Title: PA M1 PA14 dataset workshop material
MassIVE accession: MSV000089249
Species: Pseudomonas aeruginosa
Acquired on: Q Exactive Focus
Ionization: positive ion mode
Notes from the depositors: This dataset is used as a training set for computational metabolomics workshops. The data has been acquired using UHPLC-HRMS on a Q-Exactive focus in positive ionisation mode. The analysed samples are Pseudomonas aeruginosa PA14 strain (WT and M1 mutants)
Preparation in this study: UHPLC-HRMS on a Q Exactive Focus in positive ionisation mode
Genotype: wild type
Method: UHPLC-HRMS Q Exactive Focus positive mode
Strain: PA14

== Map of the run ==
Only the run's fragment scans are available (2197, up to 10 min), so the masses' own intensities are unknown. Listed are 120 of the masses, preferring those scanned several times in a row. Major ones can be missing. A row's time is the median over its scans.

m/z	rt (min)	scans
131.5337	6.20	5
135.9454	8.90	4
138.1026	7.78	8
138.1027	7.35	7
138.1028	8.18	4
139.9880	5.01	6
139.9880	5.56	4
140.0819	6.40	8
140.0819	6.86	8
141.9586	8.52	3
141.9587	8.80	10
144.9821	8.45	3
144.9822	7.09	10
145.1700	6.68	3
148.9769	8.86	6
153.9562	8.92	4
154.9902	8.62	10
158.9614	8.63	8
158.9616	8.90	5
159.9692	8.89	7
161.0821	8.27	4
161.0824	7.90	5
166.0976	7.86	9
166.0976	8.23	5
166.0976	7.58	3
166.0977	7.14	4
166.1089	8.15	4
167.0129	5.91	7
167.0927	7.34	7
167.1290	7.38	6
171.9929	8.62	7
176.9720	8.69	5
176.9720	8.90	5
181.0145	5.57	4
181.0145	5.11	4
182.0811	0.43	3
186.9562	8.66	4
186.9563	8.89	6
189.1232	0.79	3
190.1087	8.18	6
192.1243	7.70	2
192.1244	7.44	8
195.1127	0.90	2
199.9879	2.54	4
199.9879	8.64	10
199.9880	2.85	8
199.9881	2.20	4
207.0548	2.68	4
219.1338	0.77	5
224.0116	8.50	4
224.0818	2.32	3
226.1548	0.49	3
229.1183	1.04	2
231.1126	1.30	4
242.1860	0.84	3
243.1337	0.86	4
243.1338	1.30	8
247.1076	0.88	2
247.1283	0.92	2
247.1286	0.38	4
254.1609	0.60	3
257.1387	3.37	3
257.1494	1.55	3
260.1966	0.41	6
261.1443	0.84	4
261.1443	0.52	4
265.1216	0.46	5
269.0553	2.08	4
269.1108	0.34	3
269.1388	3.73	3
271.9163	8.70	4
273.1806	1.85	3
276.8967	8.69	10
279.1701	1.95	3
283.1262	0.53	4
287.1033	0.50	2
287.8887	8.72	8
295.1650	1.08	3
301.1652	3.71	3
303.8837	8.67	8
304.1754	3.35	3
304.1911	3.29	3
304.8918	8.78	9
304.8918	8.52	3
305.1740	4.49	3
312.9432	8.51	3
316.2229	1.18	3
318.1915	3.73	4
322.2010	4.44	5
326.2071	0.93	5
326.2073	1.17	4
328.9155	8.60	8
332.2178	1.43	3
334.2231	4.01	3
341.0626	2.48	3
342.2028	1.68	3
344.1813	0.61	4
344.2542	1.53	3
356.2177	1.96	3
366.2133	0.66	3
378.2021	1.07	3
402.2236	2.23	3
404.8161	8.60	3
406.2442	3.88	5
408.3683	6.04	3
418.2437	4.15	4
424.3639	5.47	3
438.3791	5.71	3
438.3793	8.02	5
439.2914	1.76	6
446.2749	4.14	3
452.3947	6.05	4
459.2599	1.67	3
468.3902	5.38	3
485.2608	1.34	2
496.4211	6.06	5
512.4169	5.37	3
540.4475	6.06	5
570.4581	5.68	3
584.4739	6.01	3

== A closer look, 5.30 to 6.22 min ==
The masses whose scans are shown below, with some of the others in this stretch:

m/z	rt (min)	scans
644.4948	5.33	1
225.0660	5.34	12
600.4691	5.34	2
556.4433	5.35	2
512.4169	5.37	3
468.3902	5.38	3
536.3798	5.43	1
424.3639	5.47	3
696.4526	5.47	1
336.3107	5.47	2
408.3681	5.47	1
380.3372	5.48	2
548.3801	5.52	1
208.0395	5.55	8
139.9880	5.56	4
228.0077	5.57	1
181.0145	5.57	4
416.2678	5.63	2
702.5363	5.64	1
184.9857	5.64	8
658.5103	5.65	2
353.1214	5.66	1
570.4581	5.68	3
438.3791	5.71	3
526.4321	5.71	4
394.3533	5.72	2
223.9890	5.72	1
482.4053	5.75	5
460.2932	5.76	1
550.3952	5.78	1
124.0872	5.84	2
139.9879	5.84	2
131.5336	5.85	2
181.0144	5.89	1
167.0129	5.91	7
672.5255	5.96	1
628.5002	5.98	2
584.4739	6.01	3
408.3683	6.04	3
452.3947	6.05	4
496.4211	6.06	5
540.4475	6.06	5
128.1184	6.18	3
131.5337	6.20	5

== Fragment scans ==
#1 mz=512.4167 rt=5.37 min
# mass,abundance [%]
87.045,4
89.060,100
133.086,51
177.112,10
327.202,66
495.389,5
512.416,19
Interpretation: Ion C26H58NO8+, likely [M+NH4]+ of C26H54O8; structure open. Confidence 0.96. Class: Organooxygen compounds.
Assigned peaks: m/z 89.060 C4H9O2+; m/z 133.086 C6H13O3+; m/z 177.112 C8H17O4+; m/z 327.202 C14H31O8+ (loss of C12H27N); m/z 495.389 C26H55O8+ (loss of NH3); m/z 512.416 C26H58NO8+ (precursor)

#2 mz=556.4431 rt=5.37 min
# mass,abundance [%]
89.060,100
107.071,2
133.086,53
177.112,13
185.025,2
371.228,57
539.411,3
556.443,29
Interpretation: [M+NH4]+ of C28H58O9; probably Octaethylene glycol monododecyl ether, CCCCCCCCCCCCOCCOCCOCCOCCOCCOCCOCCOCCO or a near isomer. Confidence 0.75. Class: Organooxygen compounds.
Assigned peaks: m/z 89.060 C4H9O2+; m/z 133.086 C6H13O3+; m/z 177.112 C8H17O4+; m/z 371.228 C16H35O9+ (loss of C12H27N); m/z 556.443 C28H62NO9+ (precursor)

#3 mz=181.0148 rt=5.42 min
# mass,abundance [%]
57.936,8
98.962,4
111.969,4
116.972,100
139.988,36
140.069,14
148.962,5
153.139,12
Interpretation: Likely inorganic or metal-containing ion. Confidence 0.80.

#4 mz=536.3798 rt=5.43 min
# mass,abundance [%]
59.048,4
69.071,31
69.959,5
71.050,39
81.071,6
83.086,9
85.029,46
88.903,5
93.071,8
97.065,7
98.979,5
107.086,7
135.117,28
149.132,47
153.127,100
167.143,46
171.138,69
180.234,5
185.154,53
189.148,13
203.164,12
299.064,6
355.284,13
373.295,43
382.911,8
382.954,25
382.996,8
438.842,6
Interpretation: Ion C27H54NO9+, likely [M+NH4]+ of C27H50O9; structure open. A better scan would help confirm this. Confidence 0.75.
Assigned peaks: m/z 59.048 C3H7O+; m/z 69.071 C5H9+; m/z 71.050 C4H7O+; m/z 81.071 C6H9+; m/z 83.086 C6H11+; m/z 85.029 C4H5O2+; m/z 93.071 C7H9+; m/z 97.065 C6H9O+; m/z 107.086 C8H11+; m/z 135.117 C10H15+; m/z 149.132 C11H17+; m/z 153.127 C10H17O+; m/z 167.143 C11H19O+; m/z 171.138 C10H19O2+; m/z 185.154 C11H21O2+; m/z 189.148 C10H21O3+; m/z 203.164 C11H23O3+; m/z 355.284 C21H39O4+ (loss of C6H15NO5); m/z 373.295 C21H41O5+ (loss of C6H13NO4)

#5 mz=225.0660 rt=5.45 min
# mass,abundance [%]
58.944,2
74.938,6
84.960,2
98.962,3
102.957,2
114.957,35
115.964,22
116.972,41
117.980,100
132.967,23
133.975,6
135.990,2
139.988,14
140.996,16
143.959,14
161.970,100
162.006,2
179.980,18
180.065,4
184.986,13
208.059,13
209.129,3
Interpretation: Likely inorganic or metal-containing ion. Confidence 0.80.

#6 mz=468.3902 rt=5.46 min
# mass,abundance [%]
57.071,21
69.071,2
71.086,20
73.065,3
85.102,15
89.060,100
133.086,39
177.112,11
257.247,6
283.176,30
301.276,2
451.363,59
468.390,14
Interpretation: [M+NH4]+ of C24H50O7; a weak lead is Hexaethylene glycol monododecyl ether, CCCCCCCCCCCCOCCOCCOCCOCCOCCOCCO or something close to it. Confidence 0.52. Class: Organooxygen compounds.
Candidates for C24H50O7 [M+NH4]+, with the chance of each: Hexaethylene glycol monododecyl ether, CCCCCCCCCCCCOCCOCCOCCOCCOCCOCCO 38%; none of these 62%
Assigned peaks: m/z 57.071 C4H9+; m/z 71.086 C5H11+; m/z 85.102 C6H13+; m/z 257.247 C16H33O2+; m/z 283.176 C12H27O7+ (loss of C12H27N); m/z 451.363 C24H51O7+ (loss of NH3); m/z 468.390 C24H54NO7+ (precursor)

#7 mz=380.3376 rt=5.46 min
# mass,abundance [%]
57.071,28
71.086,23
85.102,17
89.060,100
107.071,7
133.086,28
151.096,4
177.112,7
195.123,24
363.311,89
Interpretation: [M+NH4]+ of C20H42O5; probably 3,6,9,12-Tetraoxatetracosan-1-ol, CCCCCCCCCCCCOCCOCCOCCOCCO or a near isomer. Confidence 0.78. Class: Organooxygen compounds.
Assigned peaks: m/z 57.071 C4H9+; m/z 71.086 C5H11+; m/z 85.102 C6H13+; m/z 107.071 C4H11O3+; m/z 195.123 C8H19O5+ (loss of C12H27N); m/z 363.311 C20H43O5+ (loss of NH3)

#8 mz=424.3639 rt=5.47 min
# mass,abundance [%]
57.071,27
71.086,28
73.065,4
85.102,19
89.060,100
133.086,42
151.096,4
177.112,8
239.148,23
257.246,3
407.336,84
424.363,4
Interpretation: [M+NH4]+ of C22H46O6; probably Laureth-5, CCCCCCCCCCCCOCCOCCOCCOCCOCCO or a near isomer. Confidence 0.75. Class: Organooxygen compounds.
Assigned peaks: m/z 57.071 C4H9+; m/z 71.086 C5H11+; m/z 73.065 C4H9O+; m/z 85.102 C6H13+; m/z 151.096 C6H15O4+; m/z 239.148 C10H23O6+ (loss of C12H27N); m/z 407.336 C22H47O6+ (loss of NH3); m/z 424.363 C22H50NO6+ (precursor)

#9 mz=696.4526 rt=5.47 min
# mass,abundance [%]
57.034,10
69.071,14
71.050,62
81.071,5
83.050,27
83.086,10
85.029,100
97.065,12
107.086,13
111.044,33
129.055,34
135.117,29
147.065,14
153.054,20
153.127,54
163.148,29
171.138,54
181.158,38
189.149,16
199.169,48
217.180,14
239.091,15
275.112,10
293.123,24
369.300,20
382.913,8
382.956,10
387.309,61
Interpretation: [M+NH4]+ of C34H62O13; a weak lead is CCCCCCCCCC(CC(=O)OC(CCCCCCC)CC(=O)O)OC1OC(C)C(O)C(O)C1OC1OC(C)C(O)C(O)C1O or something close to it. Confidence 0.52. Class: Fatty Acyls.
Candidates for C34H62O13 [M+NH4]+, with the chance of each: CCCCCCCCCC(CC(=O)OC(CCCCCCC)CC(=O)O)OC1OC(C)C(O)C(O)C1OC1OC(C)C(O)C(O)C1O 8%; CCCCCCCCCC(CC(=O)O)OC(=O)CC(CCCCCCC)OC1OC(C)C(O)C(O)C1OC1OC(C)C(O)C(O)C1O 5%; none of these 87%
Assigned peaks: m/z 57.034 C3H5O+; m/z 69.071 C5H9+; m/z 71.050 C4H7O+; m/z 81.071 C6H9+; m/z 83.050 C5H7O+; m/z 83.086 C6H11+; m/z 85.029 C4H5O2+; m/z 97.065 C6H9O+; m/z 107.086 C8H11+; m/z 111.044 C6H7O2+; m/z 129.055 C6H9O3+; m/z 135.117 C10H15+; m/z 147.065 C6H11O4+; m/z 153.054 C8H9O3+; m/z 153.127 C10H17O+; m/z 163.148 C12H19+; m/z 171.138 C10H19O2+; m/z 181.158 C12H21O+; m/z 189.149 C10H21O3+; m/z 199.169 C12H23O2+; m/z 217.180 C12H25O3+; m/z 239.091 C12H15O5+; m/z 275.112 C12H19O7+; m/z 293.123 C12H21O8+; m/z 369.300 C22H41O4+

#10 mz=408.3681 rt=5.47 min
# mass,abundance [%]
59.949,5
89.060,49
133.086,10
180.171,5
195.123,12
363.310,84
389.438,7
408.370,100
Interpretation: [M+NH4]+ of C22H46O5; a weak lead is 2-[2-[2-(2-tetradecoxyethoxy)ethoxy]ethoxy]ethanol, CCCCCCCCCCCCCCOCCOCCOCCOCCO or something close to it. Confidence 0.68. Class: Organooxygen compounds.
Assigned peaks: m/z 195.123 C8H19O5+; m/z 363.310 C20H43O5+ (loss of C2H7N); m/z 408.370 C22H50NO5+ (precursor)

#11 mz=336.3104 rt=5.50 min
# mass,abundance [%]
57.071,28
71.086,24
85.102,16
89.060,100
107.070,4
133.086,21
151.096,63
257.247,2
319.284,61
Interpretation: [M+NH4]+ of C18H38O4; probably Triethylene Glycol Monododecyl Ether, CCCCCCCCCCCCOCCOCCOCCO or a near isomer. Confidence 0.78. Class: Organooxygen compounds.
Assigned peaks: m/z 57.071 C4H9+; m/z 71.086 C5H11+; m/z 85.102 C6H13+; m/z 107.070 C4H11O3+; m/z 151.096 C6H15O4+ (loss of C12H27N); m/z 319.284 C18H39O4+ (loss of NH3)

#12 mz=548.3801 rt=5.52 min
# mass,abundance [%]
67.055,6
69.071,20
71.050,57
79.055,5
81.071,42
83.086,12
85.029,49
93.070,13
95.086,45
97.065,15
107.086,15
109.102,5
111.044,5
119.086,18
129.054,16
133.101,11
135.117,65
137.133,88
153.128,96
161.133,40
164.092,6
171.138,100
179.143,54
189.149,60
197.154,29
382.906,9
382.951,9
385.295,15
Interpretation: Ion C28H54NO9+, likely [M+NH4]+ of C28H50O9; structure open. Confidence 1.00. Class: Fatty Acyls.
Candidates for C28H50O9 [M+NH4]+, with the chance of each: CCCCCCC=CCC(CC(=O)OC(CCCCCCC)CC(=O)O)OC1OC(C)C(O)C(O)C1O 29%; CCCCCCC=CCC(CC(=O)O)OC(=O)CC(CCCCCCC)OC1OC(C)C(O)C(O)C1O (in silico) 4%; none of these 67%
Assigned peaks: m/z 67.055 C5H7+; m/z 69.071 C5H9+; m/z 71.050 C4H7O+; m/z 79.055 C6H7+; m/z 81.071 C6H9+; m/z 83.086 C6H11+; m/z 85.029 C4H5O2+; m/z 93.070 C7H9+; m/z 95.086 C7H11+; m/z 97.065 C6H9O+; m/z 107.086 C8H11+; m/z 109.102 C8H13+; m/z 111.044 C6H7O2+; m/z 119.086 C9H11+; m/z 129.054 C6H9O3+; m/z 133.101 C10H13+; m/z 135.117 C10H15+; m/z 137.133 C10H17+; m/z 153.128 C10H17O+; m/z 161.133 C12H17+; m/z 164.092 C6H14NO4+; m/z 171.138 C10H19O2+; m/z 179.143 C12H19O+; m/z 189.149 C10H21O3+; m/z 197.154 C12H21O2+; m/z 385.295 C22H41O5+ (loss of C6H13NO4)

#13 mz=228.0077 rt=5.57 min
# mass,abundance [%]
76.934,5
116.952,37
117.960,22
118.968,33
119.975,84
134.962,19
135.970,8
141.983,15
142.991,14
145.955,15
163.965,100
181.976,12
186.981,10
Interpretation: Likely inorganic or metal-containing ion. Confidence 0.80.

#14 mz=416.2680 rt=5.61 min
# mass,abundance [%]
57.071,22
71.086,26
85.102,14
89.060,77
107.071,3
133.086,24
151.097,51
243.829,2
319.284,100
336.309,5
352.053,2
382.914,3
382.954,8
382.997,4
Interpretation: [M+NH4]+ of C18H38O7S; a weak lead is 2-[2-(2-dodecoxyethoxy)ethoxy]ethyl hydrogen sulfate, CCCCCCCCCCCCOCCOCCOCCOS(=O)(=O)O or something close to it. Confidence 0.69. Class: Organic sulfuric acids and derivatives.
Assigned peaks: m/z 57.071 C4H9+; m/z 71.086 C5H11+; m/z 85.102 C6H13+; m/z 89.060 C4H9O2+; m/z 133.086 C6H13O3+; m/z 151.097 C6H15O4+; m/z 319.284 C18H39O4+ (loss of H3NO3S)

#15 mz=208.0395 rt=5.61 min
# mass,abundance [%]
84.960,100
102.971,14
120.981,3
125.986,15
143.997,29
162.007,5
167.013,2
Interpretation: Likely calcium adduct ion: CaC7H10N3O2+. Confidence 0.80.

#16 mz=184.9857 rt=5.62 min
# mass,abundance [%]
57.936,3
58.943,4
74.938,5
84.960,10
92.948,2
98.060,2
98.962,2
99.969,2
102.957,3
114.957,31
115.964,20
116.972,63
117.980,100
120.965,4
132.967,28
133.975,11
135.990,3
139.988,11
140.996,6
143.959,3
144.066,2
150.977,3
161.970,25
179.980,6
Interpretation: Likely inorganic or metal-containing ion. Confidence 0.80.

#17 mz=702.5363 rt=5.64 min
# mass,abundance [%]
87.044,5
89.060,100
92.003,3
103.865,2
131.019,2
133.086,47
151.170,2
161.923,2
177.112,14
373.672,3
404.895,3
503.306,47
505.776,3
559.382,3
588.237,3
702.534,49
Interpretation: Ion C35H76NO12+, likely [M+NH4]+ of C35H72O12; structure open. Confidence 0.86. Class: Organooxygen compounds.
Candidates for C35H72O12 [M+NH4]+, with the chance of each: CCCCCCCCCCCCCOCCOCCOCCOCCOCCOCCOCCOCCOCCOCCOCCO 46%; CC(C)CCCCCCCCCCOCCOCCOCCOCCOCCOCCOCCOCCOCCOCCOCCO 4%; none of these 50%
Assigned peaks: m/z 87.044 C4H7O2+; m/z 89.060 C4H9O2+; m/z 133.086 C6H13O3+; m/z 177.112 C8H17O4+; m/z 503.306 C22H47O12+ (loss of C13H29N); m/z 702.534 C35H76NO12+ (precursor)

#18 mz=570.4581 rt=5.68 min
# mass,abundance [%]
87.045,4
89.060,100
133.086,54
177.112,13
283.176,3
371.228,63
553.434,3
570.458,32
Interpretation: Ion C29H64NO9+, likely [M+NH4]+ of C29H60O9; structure open. Confidence 0.96. Class: Organooxygen compounds.
Candidates for C29H60O9 [M+NH4]+, with the chance of each: CCCCCCCCCCCC(C)OCCOCCOCCOCCOCCOCCOCCOCCO 26%; CCCCCCCCCCCCCOCCOCCOCCOCCOCCOCCOCCOCCO 14%; CCCCCCCCCCC(CC)OCCOCCOCCOCCOCCOCCOCCOCCO (in silico) 4%; CCCCCCC(CCCCCC)OCCOCCOCCOCCOCCOCCOCCOCCO (in silico) 3%; none of these 53%
Assigned peaks: m/z 87.045 C4H7O2+; m/z 89.060 C4H9O2+; m/z 133.086 C6H13O3+; m/z 177.112 C8H17O4+; m/z 371.228 C16H35O9+ (loss of C13H29N); m/z 570.458 C29H64NO9+ (precursor)

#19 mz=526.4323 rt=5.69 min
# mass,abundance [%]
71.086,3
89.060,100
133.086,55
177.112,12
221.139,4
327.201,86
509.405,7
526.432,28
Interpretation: Ion C27H60NO8+, likely [M+NH4]+ of C27H56O8; structure open. Confidence 0.99. Class: Organooxygen compounds.
Candidates for C27H56O8 [M+NH4]+, with the chance of each: CCCCCCCCCCCCCOCCOCCOCCOCCOCCOCCOCCO 19%; CCCCCCCCCCCC(C)OCCOCCOCCOCCOCCOCCOCCO (in silico) 10%; none of these 71%
Assigned peaks: m/z 327.201 C14H31O8+ (loss of C13H29N); m/z 509.405 C27H57O8+ (loss of NH3); m/z 526.432 C27H60NO8+ (precursor)

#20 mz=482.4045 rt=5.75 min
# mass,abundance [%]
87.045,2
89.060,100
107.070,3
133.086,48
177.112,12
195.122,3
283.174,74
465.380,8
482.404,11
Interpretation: Ion C25H56NO7+, likely [M+NH4]+ of C25H52O7; structure open. Confidence 0.93. Class: Organooxygen compounds.
Candidates for C25H52O7 [M+NH4]+, with the chance of each: CCCCCCCCCCCCCOCCOCCOCCOCCOCCOCCO 28%; CCCCCCCCCCCC(C)OCCOCCOCCOCCOCCOCCO (in silico) 6%; none of these 66%
Assigned peaks: m/z 465.380 C25H53O7+ (loss of NH3); m/z 482.404 C25H56NO7+ (precursor)

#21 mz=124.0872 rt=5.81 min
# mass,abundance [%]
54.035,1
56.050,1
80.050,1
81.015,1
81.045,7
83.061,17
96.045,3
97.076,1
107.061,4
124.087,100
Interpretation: The ion is C6H10N3+. Confidence 1.00.
Assigned peaks: m/z 54.035 C3H4N+ (loss of C3H6N2); m/z 56.050 C3H6N+ (loss of C3H4N2); m/z 81.045 C4H5N2+ (loss of C2H5N); m/z 83.061 C4H7N2+ (loss of C2H3N); m/z 97.076 C5H9N2+ (loss of HCN); m/z 107.061 C6H7N2+ (loss of NH3); m/z 124.087 C6H10N3+ (precursor)

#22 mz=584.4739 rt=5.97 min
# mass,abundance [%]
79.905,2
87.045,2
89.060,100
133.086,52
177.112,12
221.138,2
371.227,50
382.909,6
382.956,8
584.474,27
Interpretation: [M+NH4]+ of C30H62O9; a weak lead is CCCCCCCCCCCCCCOCCOCCOCCOCCOCCOCCOCCOCCO or something close to it. Confidence 0.60. Class: Organooxygen compounds.
Assigned peaks: m/z 89.060 C4H9O2+; m/z 133.086 C6H13O3+; m/z 177.112 C8H17O4+; m/z 371.227 C16H35O9+; m/z 584.474 C30H66NO9+ (precursor)

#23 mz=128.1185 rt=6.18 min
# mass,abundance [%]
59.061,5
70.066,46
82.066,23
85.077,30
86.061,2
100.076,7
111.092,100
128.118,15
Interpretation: Ion C6H14N3+, likely [M+H]+ of C6H13N3; structure open. Confidence 0.91.
Candidates for C6H13N3 [M+H]+, with the chance of each: 2-(2-methyl-4,5-dihydroimidazol-1-yl)ethanamine, CC1=NCCN1CCN 23%; (2-methyl-1,4,5,6-tetrahydropyrimidin-6-yl)methanamine, CC1=NCCC(CN)N1 6%; 2,6-dimethyl-1,4,5,6-tetrahydropyrimidin-4-amine, CC1=NC(N)CC(C)N1 4%; none of these 67%
Assigned peaks: m/z 59.061 C2H7N2+ (loss of C4H7N); m/z 70.066 C4H8N+ (loss of C2H6N2); m/z 82.066 C5H8N+ (loss of CH6N2); m/z 85.077 C4H9N2+ (loss of C2H5N); m/z 111.092 C6H11N2+ (loss of NH3); m/z 128.118 C6H14N3+ (precursor)

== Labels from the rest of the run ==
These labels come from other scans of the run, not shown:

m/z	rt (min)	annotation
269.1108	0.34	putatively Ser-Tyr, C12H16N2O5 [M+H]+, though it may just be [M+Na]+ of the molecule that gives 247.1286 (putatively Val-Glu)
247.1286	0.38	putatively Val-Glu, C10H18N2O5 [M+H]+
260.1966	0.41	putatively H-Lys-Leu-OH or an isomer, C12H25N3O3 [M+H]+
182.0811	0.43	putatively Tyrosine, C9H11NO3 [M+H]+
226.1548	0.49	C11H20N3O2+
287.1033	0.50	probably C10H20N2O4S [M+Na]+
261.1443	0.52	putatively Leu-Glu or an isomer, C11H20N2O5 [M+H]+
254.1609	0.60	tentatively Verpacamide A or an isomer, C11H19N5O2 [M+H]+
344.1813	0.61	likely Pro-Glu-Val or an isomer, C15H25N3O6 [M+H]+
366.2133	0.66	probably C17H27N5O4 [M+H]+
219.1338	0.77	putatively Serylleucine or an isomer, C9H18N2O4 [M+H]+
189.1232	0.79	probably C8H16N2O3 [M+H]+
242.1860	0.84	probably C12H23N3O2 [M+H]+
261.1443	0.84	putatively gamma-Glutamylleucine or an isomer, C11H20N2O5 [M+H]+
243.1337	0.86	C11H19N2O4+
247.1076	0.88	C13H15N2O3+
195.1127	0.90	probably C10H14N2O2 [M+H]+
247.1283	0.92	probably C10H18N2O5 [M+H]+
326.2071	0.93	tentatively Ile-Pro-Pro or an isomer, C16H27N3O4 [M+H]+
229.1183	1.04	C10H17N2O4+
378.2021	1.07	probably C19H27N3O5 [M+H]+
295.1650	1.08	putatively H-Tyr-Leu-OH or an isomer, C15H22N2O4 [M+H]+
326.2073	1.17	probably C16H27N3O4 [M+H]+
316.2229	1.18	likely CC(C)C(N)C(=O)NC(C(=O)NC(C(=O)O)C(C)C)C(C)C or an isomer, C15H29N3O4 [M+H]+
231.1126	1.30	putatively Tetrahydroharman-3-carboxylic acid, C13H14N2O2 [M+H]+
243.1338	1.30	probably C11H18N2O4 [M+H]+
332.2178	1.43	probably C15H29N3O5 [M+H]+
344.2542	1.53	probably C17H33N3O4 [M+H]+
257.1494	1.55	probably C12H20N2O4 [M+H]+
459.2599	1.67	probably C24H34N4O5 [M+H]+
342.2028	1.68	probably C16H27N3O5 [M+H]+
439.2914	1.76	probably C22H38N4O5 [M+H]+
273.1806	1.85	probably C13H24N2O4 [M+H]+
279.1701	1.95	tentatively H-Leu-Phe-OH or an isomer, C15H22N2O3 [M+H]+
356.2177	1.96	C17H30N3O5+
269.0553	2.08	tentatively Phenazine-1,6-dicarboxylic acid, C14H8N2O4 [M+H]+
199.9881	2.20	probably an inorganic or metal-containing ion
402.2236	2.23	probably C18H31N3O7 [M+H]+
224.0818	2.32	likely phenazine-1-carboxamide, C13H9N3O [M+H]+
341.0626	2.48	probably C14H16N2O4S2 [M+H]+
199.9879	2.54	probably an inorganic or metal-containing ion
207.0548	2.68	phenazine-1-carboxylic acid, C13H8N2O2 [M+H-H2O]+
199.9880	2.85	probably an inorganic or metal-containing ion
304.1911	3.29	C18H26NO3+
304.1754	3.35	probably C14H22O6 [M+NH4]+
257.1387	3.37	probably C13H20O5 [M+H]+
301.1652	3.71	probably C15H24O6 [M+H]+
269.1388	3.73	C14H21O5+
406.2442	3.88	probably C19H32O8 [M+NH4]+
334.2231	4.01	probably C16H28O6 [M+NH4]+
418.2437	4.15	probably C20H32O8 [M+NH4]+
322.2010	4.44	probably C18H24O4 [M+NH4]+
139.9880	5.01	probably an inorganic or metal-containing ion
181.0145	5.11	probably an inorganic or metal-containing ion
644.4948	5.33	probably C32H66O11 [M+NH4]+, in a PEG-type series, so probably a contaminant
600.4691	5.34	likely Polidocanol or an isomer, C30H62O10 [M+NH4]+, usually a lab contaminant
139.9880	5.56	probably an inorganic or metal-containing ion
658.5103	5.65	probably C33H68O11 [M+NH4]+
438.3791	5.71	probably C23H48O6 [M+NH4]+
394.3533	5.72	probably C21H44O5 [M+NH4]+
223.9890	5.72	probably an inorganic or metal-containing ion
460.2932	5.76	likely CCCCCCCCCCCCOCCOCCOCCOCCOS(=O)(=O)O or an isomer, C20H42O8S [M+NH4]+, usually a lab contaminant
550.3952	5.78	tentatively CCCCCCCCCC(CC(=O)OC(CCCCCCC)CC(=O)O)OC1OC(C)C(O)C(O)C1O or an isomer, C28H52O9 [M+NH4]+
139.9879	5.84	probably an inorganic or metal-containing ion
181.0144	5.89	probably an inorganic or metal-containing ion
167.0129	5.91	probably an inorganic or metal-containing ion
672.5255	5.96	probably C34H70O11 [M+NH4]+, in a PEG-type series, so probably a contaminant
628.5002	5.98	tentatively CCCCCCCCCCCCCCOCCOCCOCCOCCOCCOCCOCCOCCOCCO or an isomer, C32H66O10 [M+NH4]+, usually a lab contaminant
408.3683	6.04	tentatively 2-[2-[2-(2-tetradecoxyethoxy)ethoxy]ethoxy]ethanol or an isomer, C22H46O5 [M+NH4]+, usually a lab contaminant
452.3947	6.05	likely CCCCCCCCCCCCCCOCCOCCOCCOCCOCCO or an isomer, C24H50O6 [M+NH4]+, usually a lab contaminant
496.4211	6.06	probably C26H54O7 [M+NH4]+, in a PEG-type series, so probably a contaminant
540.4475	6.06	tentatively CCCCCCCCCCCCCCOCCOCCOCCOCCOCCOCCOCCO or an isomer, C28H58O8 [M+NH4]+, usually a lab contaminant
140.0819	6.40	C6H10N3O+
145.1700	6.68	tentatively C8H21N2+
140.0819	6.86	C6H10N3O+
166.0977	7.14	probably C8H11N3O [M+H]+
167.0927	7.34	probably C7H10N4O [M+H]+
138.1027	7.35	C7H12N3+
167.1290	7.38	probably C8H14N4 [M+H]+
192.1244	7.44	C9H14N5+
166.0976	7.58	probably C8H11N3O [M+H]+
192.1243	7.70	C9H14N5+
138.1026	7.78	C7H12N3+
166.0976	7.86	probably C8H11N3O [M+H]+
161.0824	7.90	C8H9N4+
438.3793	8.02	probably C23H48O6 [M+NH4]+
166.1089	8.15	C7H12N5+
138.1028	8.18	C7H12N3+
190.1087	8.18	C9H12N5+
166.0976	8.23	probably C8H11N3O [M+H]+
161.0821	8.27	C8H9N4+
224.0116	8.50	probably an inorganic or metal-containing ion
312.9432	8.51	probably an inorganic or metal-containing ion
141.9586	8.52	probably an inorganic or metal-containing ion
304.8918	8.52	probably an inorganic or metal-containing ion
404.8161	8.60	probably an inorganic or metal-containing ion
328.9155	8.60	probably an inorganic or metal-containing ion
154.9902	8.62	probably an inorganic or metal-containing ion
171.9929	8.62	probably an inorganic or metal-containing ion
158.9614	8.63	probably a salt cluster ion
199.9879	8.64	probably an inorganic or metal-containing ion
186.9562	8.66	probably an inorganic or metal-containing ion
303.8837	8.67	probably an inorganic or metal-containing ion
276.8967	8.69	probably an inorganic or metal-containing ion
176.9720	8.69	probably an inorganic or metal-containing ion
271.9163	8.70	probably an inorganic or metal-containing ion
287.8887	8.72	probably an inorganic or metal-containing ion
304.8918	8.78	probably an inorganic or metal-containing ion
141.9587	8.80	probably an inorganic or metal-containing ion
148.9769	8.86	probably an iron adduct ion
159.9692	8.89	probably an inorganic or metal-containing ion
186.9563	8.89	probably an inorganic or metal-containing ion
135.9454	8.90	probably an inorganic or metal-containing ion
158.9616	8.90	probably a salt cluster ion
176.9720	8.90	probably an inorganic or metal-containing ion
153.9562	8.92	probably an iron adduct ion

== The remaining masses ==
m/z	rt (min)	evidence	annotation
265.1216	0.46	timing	probably [M+H]+ of the molecule that gives 287.1033 (C10H20N2O4S)
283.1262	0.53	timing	probably [M+Na]+ of the molecule that gives 261.1443 (putatively Leu-Glu or an isomer)
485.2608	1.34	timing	probably [2M+H]+ of the molecule that gives 243.1338 (C11H18N2O4)
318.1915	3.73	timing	probably [M+NH4]+ of the molecule that gives 301.1652 (C15H24O6)
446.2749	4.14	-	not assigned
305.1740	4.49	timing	probably [M+H]+ of the molecule that gives 322.2010 (C18H24O4)
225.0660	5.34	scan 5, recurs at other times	probably an inorganic or metal-containing ion (perhaps background, or a peak's tail)
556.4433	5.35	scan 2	likely Octaethylene glycol monododecyl ether or an isomer, C28H58O9 [M+NH4]+, usually a lab contaminant
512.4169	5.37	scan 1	probably C26H54O8 [M+NH4]+, in a PEG-type series, so probably a contaminant
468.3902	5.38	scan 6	tentatively Hexaethylene glycol monododecyl ether or an isomer, C24H50O7 [M+NH4]+, usually a lab contaminant
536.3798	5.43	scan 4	probably C27H50O9 [M+NH4]+
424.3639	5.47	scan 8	likely Laureth-5 or an isomer, C22H46O6 [M+NH4]+, usually a lab contaminant
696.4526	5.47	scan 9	tentatively CCCCCCCCCC(CC(=O)OC(CCCCCCC)CC(=O)O)OC1OC(C)C(O)C(O)C1OC1OC(C)C(O)C(O)C1O or an isomer, C34H62O13 [M+NH4]+
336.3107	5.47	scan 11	likely Triethylene Glycol Monododecyl Ether or an isomer, C18H38O4 [M+NH4]+, usually a lab contaminant
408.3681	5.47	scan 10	tentatively 2-[2-[2-(2-tetradecoxyethoxy)ethoxy]ethoxy]ethanol or an isomer, C22H46O5 [M+NH4]+, usually a lab contaminant
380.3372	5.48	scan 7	likely 3,6,9,12-Tetraoxatetracosan-1-ol or an isomer, C20H42O5 [M+NH4]+, usually a lab contaminant
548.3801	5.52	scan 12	probably C28H50O9 [M+NH4]+
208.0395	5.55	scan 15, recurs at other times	probably a calcium adduct ion (perhaps background, or a peak's tail)
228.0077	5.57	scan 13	probably an inorganic or metal-containing ion
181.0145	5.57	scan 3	probably an inorganic or metal-containing ion
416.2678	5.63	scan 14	tentatively 2-[2-(2-dodecoxyethoxy)ethoxy]ethyl hydrogen sulfate or an isomer, C18H38O7S [M+NH4]+, usually a lab contaminant
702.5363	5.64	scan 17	probably C35H72O12 [M+NH4]+
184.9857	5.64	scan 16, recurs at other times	probably an inorganic or metal-containing ion (perhaps background, or a peak's tail)
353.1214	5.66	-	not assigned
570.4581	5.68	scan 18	probably C29H60O9 [M+NH4]+
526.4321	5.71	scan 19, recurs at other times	probably C27H56O8 [M+NH4]+ (perhaps background, or a peak's tail)
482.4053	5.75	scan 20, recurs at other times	probably C25H52O7 [M+NH4]+ (perhaps background, or a peak's tail)
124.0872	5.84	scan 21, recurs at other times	C6H10N3+ (perhaps background, or a peak's tail)
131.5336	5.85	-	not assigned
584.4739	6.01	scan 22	tentatively CCCCCCCCCCCCCCOCCOCCOCCOCCOCCOCCOCCOCCO or an isomer, C30H62O9 [M+NH4]+, usually a lab contaminant
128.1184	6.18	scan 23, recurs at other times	probably C6H13N3 [M+H]+ (perhaps background, or a peak's tail)
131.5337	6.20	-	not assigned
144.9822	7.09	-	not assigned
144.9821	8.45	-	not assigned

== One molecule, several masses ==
- At 0.50 min, 2 masses probably come from one molecule, C10H20N2O4S: 287.1033 [M+Na]+ and 265.1216 [M+H]+.
- At 0.52 min, 2 masses probably come from one molecule, putatively Leu-Glu or an isomer (C11H20N2O5): 261.1443 [M+H]+ and 283.1262 [M+Na]+.
- At 1.30 min, 2 masses probably come from one molecule, C11H18N2O4: 243.1338 [M+H]+ and 485.2608 [2M+H]+.
- At 3.71 min, 2 masses probably come from one molecule, C15H24O6: 301.1652 [M+H]+ and 318.1915 [M+NH4]+.
- At 4.44 min, 2 masses probably come from one molecule, C18H24O4: 322.2010 [M+NH4]+ and 305.1740 [M+H]+.